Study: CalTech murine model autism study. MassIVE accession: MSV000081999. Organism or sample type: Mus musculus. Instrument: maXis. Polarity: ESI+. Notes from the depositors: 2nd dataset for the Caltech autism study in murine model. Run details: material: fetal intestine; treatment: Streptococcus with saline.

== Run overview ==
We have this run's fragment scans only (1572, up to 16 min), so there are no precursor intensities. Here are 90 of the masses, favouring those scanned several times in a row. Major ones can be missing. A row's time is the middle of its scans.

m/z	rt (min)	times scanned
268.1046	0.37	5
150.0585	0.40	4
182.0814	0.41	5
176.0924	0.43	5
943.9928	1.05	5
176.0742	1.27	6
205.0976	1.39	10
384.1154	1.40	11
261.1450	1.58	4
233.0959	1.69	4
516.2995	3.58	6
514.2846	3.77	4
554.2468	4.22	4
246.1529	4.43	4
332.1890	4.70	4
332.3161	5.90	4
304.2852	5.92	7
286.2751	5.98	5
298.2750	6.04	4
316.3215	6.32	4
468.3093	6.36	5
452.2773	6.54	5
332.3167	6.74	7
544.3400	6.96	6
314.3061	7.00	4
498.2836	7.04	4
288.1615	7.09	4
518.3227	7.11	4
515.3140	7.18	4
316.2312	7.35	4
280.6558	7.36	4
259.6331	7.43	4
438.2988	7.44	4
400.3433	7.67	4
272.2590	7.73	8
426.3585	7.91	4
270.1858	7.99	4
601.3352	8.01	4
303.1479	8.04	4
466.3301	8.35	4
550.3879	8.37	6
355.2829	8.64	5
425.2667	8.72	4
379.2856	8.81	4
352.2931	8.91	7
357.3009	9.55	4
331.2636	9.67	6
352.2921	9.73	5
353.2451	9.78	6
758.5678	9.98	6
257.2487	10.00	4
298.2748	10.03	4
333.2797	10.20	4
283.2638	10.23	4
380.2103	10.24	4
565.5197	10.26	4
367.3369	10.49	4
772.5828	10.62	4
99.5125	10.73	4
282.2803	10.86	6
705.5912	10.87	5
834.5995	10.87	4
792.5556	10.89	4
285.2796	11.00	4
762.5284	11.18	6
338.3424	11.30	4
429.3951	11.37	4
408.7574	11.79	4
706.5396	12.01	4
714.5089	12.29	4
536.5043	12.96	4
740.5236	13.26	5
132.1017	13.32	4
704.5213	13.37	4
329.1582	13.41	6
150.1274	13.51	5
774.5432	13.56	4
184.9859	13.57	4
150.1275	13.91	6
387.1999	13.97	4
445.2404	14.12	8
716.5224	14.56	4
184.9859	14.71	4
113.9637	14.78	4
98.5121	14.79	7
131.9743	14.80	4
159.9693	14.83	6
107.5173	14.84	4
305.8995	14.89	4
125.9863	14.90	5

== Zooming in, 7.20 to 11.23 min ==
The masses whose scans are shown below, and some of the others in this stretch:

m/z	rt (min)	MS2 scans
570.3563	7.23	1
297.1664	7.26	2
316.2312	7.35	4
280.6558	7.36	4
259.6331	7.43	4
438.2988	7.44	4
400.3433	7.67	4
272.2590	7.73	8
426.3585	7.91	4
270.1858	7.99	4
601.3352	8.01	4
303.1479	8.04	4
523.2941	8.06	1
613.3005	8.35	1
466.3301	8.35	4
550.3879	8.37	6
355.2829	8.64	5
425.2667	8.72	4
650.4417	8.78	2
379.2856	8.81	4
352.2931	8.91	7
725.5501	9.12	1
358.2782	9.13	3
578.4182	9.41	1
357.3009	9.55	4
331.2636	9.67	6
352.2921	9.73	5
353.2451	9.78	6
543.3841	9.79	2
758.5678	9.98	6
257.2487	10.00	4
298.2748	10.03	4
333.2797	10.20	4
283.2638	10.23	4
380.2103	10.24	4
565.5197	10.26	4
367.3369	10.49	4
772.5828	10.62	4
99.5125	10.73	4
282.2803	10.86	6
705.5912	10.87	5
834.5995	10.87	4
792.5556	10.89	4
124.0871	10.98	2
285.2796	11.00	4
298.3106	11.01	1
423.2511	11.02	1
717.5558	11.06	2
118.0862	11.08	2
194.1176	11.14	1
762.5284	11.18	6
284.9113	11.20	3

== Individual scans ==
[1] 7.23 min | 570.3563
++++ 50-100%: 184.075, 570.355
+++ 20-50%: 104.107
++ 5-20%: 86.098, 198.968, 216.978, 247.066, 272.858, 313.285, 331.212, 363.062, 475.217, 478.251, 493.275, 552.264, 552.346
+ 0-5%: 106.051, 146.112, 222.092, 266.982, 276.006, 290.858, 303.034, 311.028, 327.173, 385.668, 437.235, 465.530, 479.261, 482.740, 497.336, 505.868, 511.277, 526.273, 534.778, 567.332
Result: Likely the lipid LPC 22:5 (C30H52NO7P, [M+H]+).
Annotated peaks: 570.355 precursor; 552.346 C30H51NO6P+ (H2O lost); 327.173 C17H28O4P+; 222.092 C15H12NO+; 184.075 C12H10NO+; 106.051 C3H8NO3+; 104.107 C5H14NO+

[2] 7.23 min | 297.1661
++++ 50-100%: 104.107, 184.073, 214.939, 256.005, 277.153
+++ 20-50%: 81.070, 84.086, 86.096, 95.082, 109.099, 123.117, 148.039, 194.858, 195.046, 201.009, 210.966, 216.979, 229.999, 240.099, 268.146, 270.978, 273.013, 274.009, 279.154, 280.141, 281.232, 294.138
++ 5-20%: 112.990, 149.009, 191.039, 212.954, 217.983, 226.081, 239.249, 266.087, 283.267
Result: Precursor loses H2O to 279.154. Small ions: 123.117 C9H15+, 104.107 C5H14NO+, 86.096 C5H12N+, 81.070 C6H9+. Possible markers: 104.107 (choline).

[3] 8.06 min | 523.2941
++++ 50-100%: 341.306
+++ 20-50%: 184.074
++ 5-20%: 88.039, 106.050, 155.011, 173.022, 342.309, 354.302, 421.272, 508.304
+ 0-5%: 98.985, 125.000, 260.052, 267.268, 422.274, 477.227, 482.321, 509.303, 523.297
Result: Small ions: 106.050 C3H8NO3+, 88.039 C3H6NO2+.

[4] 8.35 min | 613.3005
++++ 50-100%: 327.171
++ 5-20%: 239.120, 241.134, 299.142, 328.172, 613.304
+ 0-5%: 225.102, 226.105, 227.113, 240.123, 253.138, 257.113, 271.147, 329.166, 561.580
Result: Tentative composition C35H41N4O6+. Class: Tetrapyrroles and derivatives.
Annotated peaks: 613.304 precursor; 327.171 C19H23N2O3+; 299.142 C22H19O+; 253.138 C9H21N2O6+; 241.134 C15H17N2O+

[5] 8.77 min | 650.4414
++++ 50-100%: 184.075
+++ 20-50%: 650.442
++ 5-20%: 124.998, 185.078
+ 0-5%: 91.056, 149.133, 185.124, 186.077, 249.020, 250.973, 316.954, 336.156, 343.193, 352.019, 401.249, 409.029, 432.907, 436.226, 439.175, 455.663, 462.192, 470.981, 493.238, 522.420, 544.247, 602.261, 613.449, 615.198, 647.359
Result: C33H65NO9P+; most likely C33H64NO9P as [M+H]+. No structure assigned. Class: Glycerophospholipids. This scan alone may not settle the call.
Annotated peaks: 650.442 precursor; 184.075 C12H10NO+

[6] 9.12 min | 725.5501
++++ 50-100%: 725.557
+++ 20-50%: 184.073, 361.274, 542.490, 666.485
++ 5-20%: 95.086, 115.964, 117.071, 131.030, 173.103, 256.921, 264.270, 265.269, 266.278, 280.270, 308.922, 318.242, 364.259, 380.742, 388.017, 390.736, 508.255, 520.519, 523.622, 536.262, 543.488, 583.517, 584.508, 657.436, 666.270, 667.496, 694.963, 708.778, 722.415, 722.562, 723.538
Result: Small ions: 173.103 C6H13N4O2+, 95.086 C7H11+.

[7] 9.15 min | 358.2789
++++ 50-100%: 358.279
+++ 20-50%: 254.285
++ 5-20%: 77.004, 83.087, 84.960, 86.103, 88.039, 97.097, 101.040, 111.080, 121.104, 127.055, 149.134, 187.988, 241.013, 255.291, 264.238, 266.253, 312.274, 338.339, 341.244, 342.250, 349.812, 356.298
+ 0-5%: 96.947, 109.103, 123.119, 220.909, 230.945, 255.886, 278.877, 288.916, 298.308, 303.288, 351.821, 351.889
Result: Precursor loses CH2O2 to 312.274. Small ions: 88.039 C3H6NO2+.

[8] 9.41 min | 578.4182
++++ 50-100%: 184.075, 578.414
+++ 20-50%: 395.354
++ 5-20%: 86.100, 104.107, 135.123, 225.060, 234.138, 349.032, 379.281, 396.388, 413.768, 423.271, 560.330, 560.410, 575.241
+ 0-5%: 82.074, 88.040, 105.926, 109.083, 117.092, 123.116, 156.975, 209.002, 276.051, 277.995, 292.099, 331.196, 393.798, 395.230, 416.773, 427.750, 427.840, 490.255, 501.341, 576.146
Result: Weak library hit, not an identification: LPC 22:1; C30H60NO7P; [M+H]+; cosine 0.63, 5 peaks. Ranked ion formulas (unconfirmed): C30H61NO7P+, score 0.85; C32H56N3O6+, score 0.14. Top candidate: [M+H]+ of C30H60NO7P. Under C30H61NO7P+: fragment formulas: 184.075 C12H10NO+, 123.116 C9H15+, 104.107 C5H14NO+, 88.040 C3H6NO2+.

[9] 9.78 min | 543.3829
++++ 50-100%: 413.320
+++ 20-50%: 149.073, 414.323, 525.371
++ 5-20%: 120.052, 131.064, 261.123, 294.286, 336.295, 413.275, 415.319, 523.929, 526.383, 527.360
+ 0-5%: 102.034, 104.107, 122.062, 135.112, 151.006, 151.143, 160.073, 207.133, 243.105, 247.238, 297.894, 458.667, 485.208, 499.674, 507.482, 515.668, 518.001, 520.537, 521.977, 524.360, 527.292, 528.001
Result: Tentative composition C29H55N2O5S+.
Annotated peaks: 525.371 C29H53N2O4S+ (H2O lost); 415.319 C27H43O3+; 413.320 C23H45N2O2S+; 413.275 C26H39NOS+•; 261.123 C14H17N2O3+; 243.105 C12H19O3S+; 207.133 C8H19N2O4+; 131.064 C5H11N2S+; 104.107 C5H14NO+

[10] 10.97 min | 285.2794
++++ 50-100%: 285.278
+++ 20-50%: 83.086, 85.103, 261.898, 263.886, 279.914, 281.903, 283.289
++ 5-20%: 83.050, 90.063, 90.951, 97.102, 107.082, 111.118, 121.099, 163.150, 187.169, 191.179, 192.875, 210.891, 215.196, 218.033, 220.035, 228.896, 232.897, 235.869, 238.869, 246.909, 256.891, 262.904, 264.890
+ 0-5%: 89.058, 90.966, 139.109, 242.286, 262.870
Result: Tentative composition C18H37O2+. Much of the strong signal is not assigned to this ion.

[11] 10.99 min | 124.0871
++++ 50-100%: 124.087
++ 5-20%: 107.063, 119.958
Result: The ion is C6H10N3+. This scan alone may not settle the call.

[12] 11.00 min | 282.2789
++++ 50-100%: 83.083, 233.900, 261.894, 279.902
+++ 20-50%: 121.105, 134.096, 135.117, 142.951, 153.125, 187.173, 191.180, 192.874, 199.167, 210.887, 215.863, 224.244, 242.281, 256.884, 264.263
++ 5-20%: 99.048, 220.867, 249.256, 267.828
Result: Unknown.

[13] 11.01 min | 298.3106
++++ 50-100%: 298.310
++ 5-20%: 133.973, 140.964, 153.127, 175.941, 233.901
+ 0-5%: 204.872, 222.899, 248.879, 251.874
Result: Tentative composition C19H40NO+.

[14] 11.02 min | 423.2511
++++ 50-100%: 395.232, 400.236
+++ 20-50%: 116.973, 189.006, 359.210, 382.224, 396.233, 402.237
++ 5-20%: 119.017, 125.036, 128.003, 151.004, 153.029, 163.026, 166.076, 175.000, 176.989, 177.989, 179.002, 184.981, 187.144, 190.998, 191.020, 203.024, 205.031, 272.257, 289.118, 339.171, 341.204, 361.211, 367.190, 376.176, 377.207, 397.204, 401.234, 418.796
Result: Precursor loses C2H6O to 377.207. Small ions: 153.029 C6H5N2O3+.

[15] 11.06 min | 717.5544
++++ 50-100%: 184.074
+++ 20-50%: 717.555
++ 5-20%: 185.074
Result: Tentative composition C39H78N2O7P+.
Annotated peaks: 717.555 precursor; 184.074 C5H15NO4P+

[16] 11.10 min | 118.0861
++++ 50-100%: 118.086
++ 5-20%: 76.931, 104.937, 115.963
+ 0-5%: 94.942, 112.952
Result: Tentative composition C5H12NO2+.

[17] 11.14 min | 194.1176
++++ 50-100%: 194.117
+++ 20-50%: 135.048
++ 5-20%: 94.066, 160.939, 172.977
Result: Tentative composition C11H16NO2+.

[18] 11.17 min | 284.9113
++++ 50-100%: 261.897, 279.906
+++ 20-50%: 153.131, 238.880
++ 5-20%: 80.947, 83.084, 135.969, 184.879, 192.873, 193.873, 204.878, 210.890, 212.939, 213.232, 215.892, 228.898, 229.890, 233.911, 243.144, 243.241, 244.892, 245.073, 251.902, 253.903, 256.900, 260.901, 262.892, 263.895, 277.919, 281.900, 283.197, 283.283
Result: Reads as inorganic or metal-containing ion.

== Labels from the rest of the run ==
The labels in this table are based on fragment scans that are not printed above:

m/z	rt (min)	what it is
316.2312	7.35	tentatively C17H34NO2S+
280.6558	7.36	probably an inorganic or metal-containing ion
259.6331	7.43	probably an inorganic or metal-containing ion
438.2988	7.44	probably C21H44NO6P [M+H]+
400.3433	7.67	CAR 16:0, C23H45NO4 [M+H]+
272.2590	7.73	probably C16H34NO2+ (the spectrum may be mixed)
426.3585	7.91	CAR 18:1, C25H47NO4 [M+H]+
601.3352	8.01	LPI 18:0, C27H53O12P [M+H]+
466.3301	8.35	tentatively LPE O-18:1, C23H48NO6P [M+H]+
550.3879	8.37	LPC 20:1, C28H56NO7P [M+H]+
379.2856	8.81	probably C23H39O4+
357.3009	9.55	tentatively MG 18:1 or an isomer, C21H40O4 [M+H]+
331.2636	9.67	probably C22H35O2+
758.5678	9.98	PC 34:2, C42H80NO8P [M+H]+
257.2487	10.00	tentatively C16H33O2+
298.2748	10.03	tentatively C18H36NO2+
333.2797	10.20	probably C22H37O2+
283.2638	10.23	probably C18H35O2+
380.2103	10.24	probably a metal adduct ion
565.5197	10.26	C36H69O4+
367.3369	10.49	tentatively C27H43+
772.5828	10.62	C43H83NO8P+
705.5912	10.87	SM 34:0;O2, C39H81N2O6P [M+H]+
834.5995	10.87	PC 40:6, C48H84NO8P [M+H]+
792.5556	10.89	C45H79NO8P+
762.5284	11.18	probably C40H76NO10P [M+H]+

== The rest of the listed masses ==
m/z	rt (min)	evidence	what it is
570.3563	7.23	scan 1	likely LPC 22:5, C30H52NO7P [M+H]+
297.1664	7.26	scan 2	unknown
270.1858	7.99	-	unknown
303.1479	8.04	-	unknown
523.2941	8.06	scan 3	unknown
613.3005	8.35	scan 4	tentatively C35H41N4O6+
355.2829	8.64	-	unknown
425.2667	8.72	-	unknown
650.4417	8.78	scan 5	probably C33H64NO9P [M+H]+
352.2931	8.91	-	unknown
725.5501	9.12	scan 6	unknown
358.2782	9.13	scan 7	unknown
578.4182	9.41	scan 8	unknown
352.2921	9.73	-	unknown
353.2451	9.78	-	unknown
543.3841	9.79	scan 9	tentatively C29H55N2O5S+
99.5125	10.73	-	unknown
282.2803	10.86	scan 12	unknown
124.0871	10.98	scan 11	probably C6H10N3+
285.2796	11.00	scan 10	tentatively C18H37O2+ (the spectrum may be mixed)
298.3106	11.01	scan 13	tentatively C19H40NO+
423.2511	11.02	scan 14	unknown
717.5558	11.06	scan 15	tentatively C39H78N2O7P+
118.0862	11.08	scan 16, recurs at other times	tentatively C5H12NO2+ (perhaps background, or a peak's tail)
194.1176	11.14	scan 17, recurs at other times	tentatively C11H16NO2+ (perhaps background, or a peak's tail)
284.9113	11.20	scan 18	probably an inorganic or metal-containing ion